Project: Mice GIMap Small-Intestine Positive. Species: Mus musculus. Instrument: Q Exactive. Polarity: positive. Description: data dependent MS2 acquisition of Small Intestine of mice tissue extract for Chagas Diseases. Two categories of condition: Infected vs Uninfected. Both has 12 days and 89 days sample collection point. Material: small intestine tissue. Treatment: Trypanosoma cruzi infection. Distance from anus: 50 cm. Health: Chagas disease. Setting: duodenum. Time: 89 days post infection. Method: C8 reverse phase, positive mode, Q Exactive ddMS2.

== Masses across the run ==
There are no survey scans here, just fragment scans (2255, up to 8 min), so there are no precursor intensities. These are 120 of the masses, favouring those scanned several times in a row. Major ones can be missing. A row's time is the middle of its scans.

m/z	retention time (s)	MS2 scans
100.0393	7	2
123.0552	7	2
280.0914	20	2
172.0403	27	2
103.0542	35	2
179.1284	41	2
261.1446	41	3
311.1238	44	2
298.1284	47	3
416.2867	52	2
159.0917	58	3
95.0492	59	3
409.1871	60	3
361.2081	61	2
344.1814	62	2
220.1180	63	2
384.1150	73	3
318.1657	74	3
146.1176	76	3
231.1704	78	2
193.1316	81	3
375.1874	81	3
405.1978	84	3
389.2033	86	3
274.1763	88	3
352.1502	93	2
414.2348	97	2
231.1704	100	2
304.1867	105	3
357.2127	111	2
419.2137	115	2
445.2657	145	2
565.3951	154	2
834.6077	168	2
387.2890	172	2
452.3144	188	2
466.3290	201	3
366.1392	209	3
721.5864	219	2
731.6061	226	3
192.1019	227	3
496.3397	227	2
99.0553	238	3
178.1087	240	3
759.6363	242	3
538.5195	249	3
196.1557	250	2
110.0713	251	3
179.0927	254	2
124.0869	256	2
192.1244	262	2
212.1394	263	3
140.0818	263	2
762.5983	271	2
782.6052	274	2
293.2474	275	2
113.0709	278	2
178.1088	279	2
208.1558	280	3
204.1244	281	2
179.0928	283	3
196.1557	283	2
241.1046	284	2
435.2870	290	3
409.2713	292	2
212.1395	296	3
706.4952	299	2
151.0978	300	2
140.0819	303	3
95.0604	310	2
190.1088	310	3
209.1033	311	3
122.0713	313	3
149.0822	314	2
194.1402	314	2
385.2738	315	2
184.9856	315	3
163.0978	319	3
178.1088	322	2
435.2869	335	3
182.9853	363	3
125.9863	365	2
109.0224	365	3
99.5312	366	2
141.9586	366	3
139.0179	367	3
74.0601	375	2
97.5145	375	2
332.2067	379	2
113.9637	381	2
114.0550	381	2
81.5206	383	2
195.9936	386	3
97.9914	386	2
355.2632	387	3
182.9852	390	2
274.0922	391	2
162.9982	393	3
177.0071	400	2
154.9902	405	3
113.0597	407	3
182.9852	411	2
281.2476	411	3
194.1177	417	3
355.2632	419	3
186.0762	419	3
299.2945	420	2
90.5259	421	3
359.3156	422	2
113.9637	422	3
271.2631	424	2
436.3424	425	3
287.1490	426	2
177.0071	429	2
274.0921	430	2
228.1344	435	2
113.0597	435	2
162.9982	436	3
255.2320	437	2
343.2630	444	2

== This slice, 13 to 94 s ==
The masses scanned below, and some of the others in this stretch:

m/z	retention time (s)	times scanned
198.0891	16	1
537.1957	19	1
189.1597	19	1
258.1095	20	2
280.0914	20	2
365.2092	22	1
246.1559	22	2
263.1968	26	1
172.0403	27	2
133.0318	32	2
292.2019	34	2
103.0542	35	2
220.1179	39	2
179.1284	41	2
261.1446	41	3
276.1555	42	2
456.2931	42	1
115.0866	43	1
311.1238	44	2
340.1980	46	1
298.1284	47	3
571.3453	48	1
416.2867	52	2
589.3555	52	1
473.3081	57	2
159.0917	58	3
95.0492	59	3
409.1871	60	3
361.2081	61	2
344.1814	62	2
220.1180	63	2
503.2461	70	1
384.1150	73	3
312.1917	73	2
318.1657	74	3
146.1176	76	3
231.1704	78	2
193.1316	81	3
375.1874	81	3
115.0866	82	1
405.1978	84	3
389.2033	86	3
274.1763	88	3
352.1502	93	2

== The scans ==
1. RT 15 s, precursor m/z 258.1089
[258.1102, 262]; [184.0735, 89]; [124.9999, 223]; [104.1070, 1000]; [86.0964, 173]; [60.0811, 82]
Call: Formula candidates: C10H16N3O5+ 0.11. Fragments with one fitting formula: 104.1070 C5H14NO+, 86.0964 C5H12N+, 60.0811 C3H10N+. Possible markers: 104.1070 (choline).

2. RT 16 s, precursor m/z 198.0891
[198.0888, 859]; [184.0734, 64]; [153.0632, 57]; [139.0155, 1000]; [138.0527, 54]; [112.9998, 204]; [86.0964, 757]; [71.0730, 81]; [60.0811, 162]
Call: Level 3: related to the [M+H]+ ion of Phosphocholine, C[N+](C)(C)CCOP(=O)([O-])O, with +CH2 (+14.0157 Da). That gives C6H16NO4P ([M+H]+). Probably one more CH2 (methylated form or homolog); the site is not known. Treat the relationship as a lead only.
Peak assignments:
  198.0888 C6H17NO4P+ (precursor)
  139.0155 C3H8O4P+ loss of C3H9N
  112.9998 CH6O4P+ loss of C5H11N
  86.0964 C5H12N+
  60.0811 C3H10N+

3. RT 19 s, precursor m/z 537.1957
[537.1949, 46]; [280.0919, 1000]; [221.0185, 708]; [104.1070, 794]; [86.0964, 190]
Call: Composition C16H40N2NaO12P2+; not identified further. Estimated probability 0.97. Class: Glycerophospholipids.
Peak assignments:
  537.1949 C16H40N2NaO12P2+ (precursor)
  280.0919 C8H20NNaO6P+
  104.1070 C5H14NO+
  86.0964 C5H12N+

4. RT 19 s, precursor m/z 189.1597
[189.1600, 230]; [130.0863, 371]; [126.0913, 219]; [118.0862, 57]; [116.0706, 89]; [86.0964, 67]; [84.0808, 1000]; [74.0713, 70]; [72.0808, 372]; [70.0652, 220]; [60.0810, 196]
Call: [M+H]+ of C9H20N2O2. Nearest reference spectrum Nepsilon,nepsilon,nepsilon-trimethyllysine, C[N+](C)(C)CCCCC(N)C(=O)[O-]; the fit is partial, so an isomer is as likely.
Peak assignments:
  189.1600 C9H21N2O2+ (precursor)
  130.0863 C6H12NO2+ loss of C3H9N
  86.0964 C5H12N+
  84.0808 C5H10N+
  60.0810 C3H10N+

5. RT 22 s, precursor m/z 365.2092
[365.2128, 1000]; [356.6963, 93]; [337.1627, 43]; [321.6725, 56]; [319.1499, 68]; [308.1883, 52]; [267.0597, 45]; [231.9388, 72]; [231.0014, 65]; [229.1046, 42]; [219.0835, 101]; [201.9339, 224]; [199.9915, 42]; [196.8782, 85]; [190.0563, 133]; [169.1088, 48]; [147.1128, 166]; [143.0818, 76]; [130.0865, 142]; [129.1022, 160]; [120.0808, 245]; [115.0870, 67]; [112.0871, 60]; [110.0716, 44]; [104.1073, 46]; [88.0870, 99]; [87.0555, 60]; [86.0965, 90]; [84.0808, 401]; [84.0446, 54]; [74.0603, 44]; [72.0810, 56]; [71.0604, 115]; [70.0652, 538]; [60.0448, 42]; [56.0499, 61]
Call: Fragments with one fitting formula: 169.1088 C7H13N4O+, 147.1128 C6H15N2O2+, 143.0818 C6H11N2O2+, 130.0865 C6H12NO2+, 129.1022 C6H13N2O+, 120.0808 C8H10N+, 115.0870 C5H11N2O+, 112.0871 C5H10N3+, 110.0716 C5H8N3+, 104.1073 C5H14NO+, 88.0870 C3H10N3+, 87.0555 C3H7N2O+, 86.0965 C5H12N+, 84.0808 C5H10N+, 84.0446 C4H6NO+, 74.0603 C3H8NO+, 72.0810 C4H10N+, 71.0604 C3H7N2+, 70.0652 C4H8N+, 60.0448 C2H6NO+, 56.0499 C3H6N+. Possible markers: 120.0808 (phenylalanine immonium), 86.0965 (leucine or isoleucine immonium), 84.0808 (lysine or pipecolate immonium).

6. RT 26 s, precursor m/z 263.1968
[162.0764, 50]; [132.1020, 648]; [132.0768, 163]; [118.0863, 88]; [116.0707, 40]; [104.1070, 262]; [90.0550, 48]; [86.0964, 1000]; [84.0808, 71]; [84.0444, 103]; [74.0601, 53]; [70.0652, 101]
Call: Composition C12H27N2O4+; not identified further. Estimated probability 1.00.
Peak assignments:
  162.0764 C6H12NO4+
  132.1020 C6H14NO2+
  118.0863 C5H12NO2+
  116.0707 C5H10NO2+
  104.1070 C5H14NO+
  90.0550 C3H8NO2+
  86.0964 C5H12N+
  84.0808 C5H10N+
  84.0444 C4H6NO+
  74.0601 C3H8NO+
  70.0652 C4H8N+

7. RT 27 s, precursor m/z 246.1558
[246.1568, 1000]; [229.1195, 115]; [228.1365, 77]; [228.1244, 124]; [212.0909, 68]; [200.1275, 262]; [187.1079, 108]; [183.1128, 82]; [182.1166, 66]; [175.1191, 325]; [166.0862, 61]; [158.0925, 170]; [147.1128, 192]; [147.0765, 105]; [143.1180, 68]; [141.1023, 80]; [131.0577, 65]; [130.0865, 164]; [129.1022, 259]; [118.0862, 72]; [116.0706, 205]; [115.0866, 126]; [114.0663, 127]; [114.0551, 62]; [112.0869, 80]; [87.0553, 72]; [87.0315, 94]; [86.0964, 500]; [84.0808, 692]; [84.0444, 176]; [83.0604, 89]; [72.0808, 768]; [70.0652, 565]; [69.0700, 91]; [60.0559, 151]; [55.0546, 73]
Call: Likely formula C9H19N5O3 ([M+H]+, ion C9H20N5O3+). Estimated probability 0.92. Class: Carboxylic acids and derivatives.
Peak assignments:
  246.1568 C9H20N5O3+ (precursor)
  187.1079 C8H15N2O3+ loss of CH5N3
  175.1191 C6H15N4O2+ loss of C3H5NO
  158.0925 C6H12N3O2+ loss of C3H8N2O
  147.1128 C6H15N2O2+ loss of C3H5N3O
  147.0765 C5H11N2O3+ loss of C4H9N3
  143.1180 C7H15N2O+
  141.1023 C7H13N2O+
  130.0865 C6H12NO2+
  129.1022 C6H13N2O+
  118.0862 C5H12NO2+
  116.0706 C5H10NO2+
  115.0866 C5H11N2O+
  114.0663 C4H8N3O+
  114.0551 C5H8NO2+
  112.0869 C5H10N3+
  87.0553 C3H7N2O+
  86.0964 C5H12N+
  84.0808 C5H10N+
  84.0444 C4H6NO+
  83.0604 C4H7N2+
  72.0808 C4H10N+
  70.0652 C4H8N+
  69.0700 C5H9+
  55.0546 C4H7+
Ranked candidates for C9H19N5O3 [M+H]+:
  alanylarginine, CC(N)C(=O)NC(CCCN=C(N)N)C(=O)O (0.14)
  Arginylalanine, CC(NC(=O)C(N)CCCNC(=N)N)C(=O)O (0.04)
  something else (0.82)

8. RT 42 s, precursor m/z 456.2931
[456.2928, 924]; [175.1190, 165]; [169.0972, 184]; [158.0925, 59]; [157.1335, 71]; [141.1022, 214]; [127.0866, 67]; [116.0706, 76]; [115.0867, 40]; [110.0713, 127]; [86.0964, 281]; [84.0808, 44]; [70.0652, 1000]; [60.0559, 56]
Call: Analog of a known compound (CCC(C)C(N)C(=O)N1CCCC1C(=O)NC(CCCN=C(N)N)C(=O)O); mass difference +71.0371, +C3H5NO. Ion C20H38N7O5+, neutral C20H37N7O5. The link is tentative.
Peak assignments:
  456.2928 C20H38N7O5+ (precursor)
  175.1190 C6H15N4O2+
  169.0972 C8H13N2O2+
  158.0925 C6H12N3O2+
  157.1335 C8H17N2O+
  141.1022 C7H13N2O+
  127.0866 C6H11N2O+
  116.0706 C5H10NO2+
  115.0867 C5H11N2O+
  110.0713 C5H8N3+
  86.0964 C5H12N+
  84.0808 C5H10N+
  70.0652 C4H8N+

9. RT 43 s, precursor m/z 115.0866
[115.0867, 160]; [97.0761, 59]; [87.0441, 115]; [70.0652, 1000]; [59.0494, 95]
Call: Composition C5H11N2O+; not identified further. Estimated probability 1.00. Class: Carboxylic acids and derivatives. Possibly formed in the source.
Peak assignments:
  115.0867 C5H11N2O+ (precursor)
  97.0761 C5H9N2+ loss of H2O
  70.0652 C4H8N+ loss of CH3NO
  59.0494 C3H7O+ loss of C2H4N2

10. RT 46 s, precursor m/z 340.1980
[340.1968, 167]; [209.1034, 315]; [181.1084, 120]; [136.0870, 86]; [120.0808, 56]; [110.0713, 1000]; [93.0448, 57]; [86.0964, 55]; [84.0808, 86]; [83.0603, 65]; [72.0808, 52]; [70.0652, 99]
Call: Tentatively CC(C)CC(N)C(=O)NC(Cc1cnc[nH]1)C(=O)NC(C)C(=O)O or a related isomer (C15H25N5O4, [M+H]+). Estimated probability 0.51. Class: Polypeptides.
Peak assignments:
  340.1968 C15H26N5O4+ (precursor)
  209.1034 C9H13N4O2+
  181.1084 C8H13N4O+
  136.0870 C7H10N3+
  120.0808 C8H10N+
  110.0713 C5H8N3+
  93.0448 C5H5N2+
  86.0964 C5H12N+
  84.0808 C5H10N+
  83.0603 C4H7N2+
  72.0808 C4H10N+
  70.0652 C4H8N+

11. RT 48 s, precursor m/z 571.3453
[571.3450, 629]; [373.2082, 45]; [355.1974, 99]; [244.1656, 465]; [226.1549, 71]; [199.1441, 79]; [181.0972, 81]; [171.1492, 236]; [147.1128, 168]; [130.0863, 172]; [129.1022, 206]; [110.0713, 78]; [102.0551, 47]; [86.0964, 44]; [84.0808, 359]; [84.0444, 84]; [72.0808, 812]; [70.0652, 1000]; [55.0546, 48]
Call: Likely formula C26H46N6O8 ([M+H]+, ion C26H47N6O8+). Estimated probability 0.97. Class: Carboxylic acids and derivatives.
Peak assignments:
  571.3450 C26H47N6O8+ (precursor)
  373.2082 C16H29N4O6+
  355.1974 C16H27N4O5+
  244.1656 C11H22N3O3+
  226.1549 C11H20N3O2+
  199.1441 C10H19N2O2+
  181.0972 C9H13N2O2+
  171.1492 C9H19N2O+
  147.1128 C6H15N2O2+
  130.0863 C6H12NO2+
  129.1022 C6H13N2O+
  110.0713 C5H8N3+
  102.0551 C4H8NO2+
  86.0964 C5H12N+
  84.0808 C5H10N+
  84.0444 C4H6NO+
  72.0808 C4H10N+
  70.0652 C4H8N+
  55.0546 C4H7+
Ranked candidates for C26H46N6O8 [M+H]+:
  CC(C)C(N)C(=O)NC(C(=O)NC(CCC(=O)O)C(=O)N1CCCC1C(=O)NC(CCCCN)C(=O)O)C(C)C (in silico) (0.20)
  something else (0.80)

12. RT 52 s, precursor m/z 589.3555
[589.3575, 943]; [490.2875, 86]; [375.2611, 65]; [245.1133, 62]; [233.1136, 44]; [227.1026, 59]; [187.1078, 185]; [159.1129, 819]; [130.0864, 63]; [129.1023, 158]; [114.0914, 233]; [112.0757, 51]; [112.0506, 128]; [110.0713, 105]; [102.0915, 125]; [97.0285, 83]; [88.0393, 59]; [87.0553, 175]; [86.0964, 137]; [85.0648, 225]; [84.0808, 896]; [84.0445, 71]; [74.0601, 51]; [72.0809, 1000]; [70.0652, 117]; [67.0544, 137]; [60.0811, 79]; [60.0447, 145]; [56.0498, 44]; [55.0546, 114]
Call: Composition C26H49N6O9+; not identified further. Another ion of the same compound would help confirm this. Estimated probability 0.92.
Peak assignments:
  589.3575 C26H49N6O9+ (precursor)
  490.2875 C21H40N5O8+ loss of C5H9NO
  375.2611 C17H35N4O5+
  245.1133 C10H17N2O5+
  233.1136 C9H17N2O5+
  227.1026 C10H15N2O4+
  187.1078 C8H15N2O3+
  159.1129 C7H15N2O2+
  130.0864 C6H12NO2+
  129.1023 C6H13N2O+
  114.0914 C6H12NO+
  112.0757 C6H10NO+
  112.0506 C4H6N3O+
  110.0713 C5H8N3+
  102.0915 C5H12NO+
  97.0285 C5H5O2+
  88.0393 C3H6NO2+
  87.0553 C3H7N2O+
  86.0964 C5H12N+
  85.0648 C5H9O+
  84.0808 C5H10N+
  84.0445 C4H6NO+
  74.0601 C3H8NO+
  72.0809 C4H10N+
  70.0652 C4H8N+
  67.0544 C5H7+
  60.0811 C3H10N+
  60.0447 C2H6NO+
  56.0498 C3H6N+
  55.0546 C4H7+

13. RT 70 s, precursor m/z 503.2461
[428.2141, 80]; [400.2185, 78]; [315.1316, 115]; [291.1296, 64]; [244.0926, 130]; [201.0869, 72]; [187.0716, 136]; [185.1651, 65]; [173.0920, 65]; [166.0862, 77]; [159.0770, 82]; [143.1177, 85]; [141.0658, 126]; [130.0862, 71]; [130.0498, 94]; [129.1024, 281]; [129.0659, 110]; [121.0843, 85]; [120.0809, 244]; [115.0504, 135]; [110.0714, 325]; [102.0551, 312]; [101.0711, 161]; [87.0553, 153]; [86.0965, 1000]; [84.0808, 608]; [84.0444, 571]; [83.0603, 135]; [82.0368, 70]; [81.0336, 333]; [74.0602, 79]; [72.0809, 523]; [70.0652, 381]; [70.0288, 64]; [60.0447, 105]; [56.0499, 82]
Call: Composition C20H35N6O9+; not identified further. Another ion of the same compound would help confirm this. Estimated probability 0.90.
Peak assignments:
  428.2141 C18H30N5O7+ loss of C2H5NO2
  400.2185 C17H30N5O6+
  315.1316 C14H21NO7+•
  291.1296 C10H19N4O6+
  244.0926 C9H14N3O5+
  201.0869 C8H13N2O4+
  187.0716 C7H11N2O4+
  185.1651 C10H21N2O+
  173.0920 C7H13N2O3+
  166.0862 C9H12NO2+
  159.0770 C6H11N2O3+
  143.1177 C7H15N2O+
  141.0658 C6H9N2O2+
  130.0862 C6H12NO2+
  130.0498 C5H8NO3+
  129.1024 C6H13N2O+
  129.0659 C5H9N2O2+
  120.0809 C8H10N+
  115.0504 C4H7N2O2+
  110.0714 C5H8N3+
  102.0551 C4H8NO2+
  101.0711 C4H9N2O+
  87.0553 C3H7N2O+
  86.0965 C5H12N+
  84.0808 C5H10N+
  84.0444 C4H6NO+
  83.0603 C4H7N2+
  81.0336 C5H5O+
  74.0602 C3H8NO+
  72.0809 C4H10N+
  70.0652 C4H8N+
  70.0288 C3H4NO+
  60.0447 C2H6NO+
  56.0499 C3H6N+

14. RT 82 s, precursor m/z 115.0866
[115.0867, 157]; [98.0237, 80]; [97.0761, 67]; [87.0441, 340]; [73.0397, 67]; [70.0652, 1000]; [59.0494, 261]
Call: Composition C5H11N2O+; not identified further. Estimated probability 1.00. Class: Carboxylic acids and derivatives. Possibly formed in the source.
Peak assignments:
  115.0867 C5H11N2O+ (precursor)
  97.0761 C5H9N2+ loss of H2O
  73.0397 C2H5N2O+ loss of C3H6
  70.0652 C4H8N+ loss of CH3NO
  59.0494 C3H7O+ loss of C2H4N2

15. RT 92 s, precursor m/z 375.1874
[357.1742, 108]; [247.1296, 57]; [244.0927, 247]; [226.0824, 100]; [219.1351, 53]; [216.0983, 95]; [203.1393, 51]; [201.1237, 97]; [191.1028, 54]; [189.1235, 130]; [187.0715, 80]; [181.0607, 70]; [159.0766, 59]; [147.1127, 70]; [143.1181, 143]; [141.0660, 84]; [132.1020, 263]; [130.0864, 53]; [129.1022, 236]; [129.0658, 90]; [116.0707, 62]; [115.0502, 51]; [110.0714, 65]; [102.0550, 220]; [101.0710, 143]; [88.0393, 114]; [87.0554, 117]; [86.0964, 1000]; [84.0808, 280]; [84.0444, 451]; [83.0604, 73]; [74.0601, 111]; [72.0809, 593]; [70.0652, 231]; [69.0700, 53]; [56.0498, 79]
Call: Likely formula C15H26N4O7 ([M+H]+, ion C15H27N4O7+). Estimated probability 0.96.
Peak assignments:
  247.1296 C10H19N2O5+
  244.0927 C9H14N3O5+
  226.0824 C9H12N3O4+
  216.0983 C8H14N3O4+
  203.1393 C9H19N2O3+
  201.1237 C9H17N2O3+
  191.1028 C7H15N2O4+
  189.1235 C8H17N2O3+
  187.0715 C7H11N2O4+
  181.0607 C8H9N2O3+
  159.0766 C6H11N2O3+
  147.1127 C6H15N2O2+
  143.1181 C7H15N2O+
  141.0660 C6H9N2O2+
  132.1020 C6H14NO2+
  130.0864 C6H12NO2+
  129.1022 C6H13N2O+
  129.0658 C5H9N2O2+
  116.0707 C5H10NO2+
  115.0502 C4H7N2O2+
  110.0714 C5H8N3+
  102.0550 C4H8NO2+
  101.0710 C4H9N2O+
  88.0393 C3H6NO2+
  87.0554 C3H7N2O+
  86.0964 C5H12N+
  84.0808 C5H10N+
  84.0444 C4H6NO+
  83.0604 C4H7N2+
  74.0601 C3H8NO+
  72.0809 C4H10N+
  70.0652 C4H8N+
  69.0700 C5H9+
  56.0498 C3H6N+

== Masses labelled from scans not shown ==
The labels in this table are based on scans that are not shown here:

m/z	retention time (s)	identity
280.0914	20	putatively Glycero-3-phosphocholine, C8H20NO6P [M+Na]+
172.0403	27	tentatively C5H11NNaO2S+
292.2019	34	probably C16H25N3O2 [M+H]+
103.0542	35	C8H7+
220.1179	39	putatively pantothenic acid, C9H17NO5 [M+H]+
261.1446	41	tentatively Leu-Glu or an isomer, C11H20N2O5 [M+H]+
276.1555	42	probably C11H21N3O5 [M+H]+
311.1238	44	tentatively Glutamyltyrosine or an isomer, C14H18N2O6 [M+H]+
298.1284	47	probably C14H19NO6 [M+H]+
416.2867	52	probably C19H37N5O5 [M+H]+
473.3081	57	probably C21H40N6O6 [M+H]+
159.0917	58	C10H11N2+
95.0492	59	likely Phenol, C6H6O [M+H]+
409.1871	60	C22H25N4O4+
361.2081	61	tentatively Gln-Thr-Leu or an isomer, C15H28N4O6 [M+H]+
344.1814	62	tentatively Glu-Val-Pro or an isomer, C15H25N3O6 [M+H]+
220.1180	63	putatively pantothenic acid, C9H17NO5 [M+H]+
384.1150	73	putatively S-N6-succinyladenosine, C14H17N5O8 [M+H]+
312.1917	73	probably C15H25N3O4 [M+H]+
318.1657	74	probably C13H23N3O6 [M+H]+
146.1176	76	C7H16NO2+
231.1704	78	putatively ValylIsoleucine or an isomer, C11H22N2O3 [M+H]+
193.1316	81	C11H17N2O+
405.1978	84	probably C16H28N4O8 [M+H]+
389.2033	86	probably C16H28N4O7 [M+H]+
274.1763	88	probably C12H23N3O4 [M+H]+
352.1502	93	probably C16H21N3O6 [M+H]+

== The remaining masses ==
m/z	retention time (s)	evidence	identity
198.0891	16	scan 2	probably C6H16NO4P [M+H]+
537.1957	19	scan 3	C16H40N2NaO12P2+
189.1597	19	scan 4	tentatively Nepsilon,nepsilon,nepsilon-trimethyllysine or an isomer, C9H20N2O2 [M+H]+
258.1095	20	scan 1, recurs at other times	unlabelled (perhaps background, or a peak's tail)
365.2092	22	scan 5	unlabelled
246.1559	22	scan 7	probably C9H19N5O3 [M+H]+
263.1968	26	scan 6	C12H27N2O4+
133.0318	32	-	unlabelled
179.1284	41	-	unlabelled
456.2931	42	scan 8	C20H38N7O5+
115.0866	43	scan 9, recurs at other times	C5H11N2O+ (perhaps background, or a peak's tail)
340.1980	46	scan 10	tentatively CC(C)CC(N)C(=O)NC(Cc1cnc[nH]1)C(=O)NC(C)C(=O)O or an isomer, C15H25N5O4 [M+H]+
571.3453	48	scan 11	probably C26H46N6O8 [M+H]+
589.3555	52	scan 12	probably C26H49N6O9+
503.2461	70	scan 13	probably C20H35N6O9+
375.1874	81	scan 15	probably C15H26N4O7 [M+H]+
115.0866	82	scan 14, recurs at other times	C5H11N2O+ (perhaps background, or a peak's tail)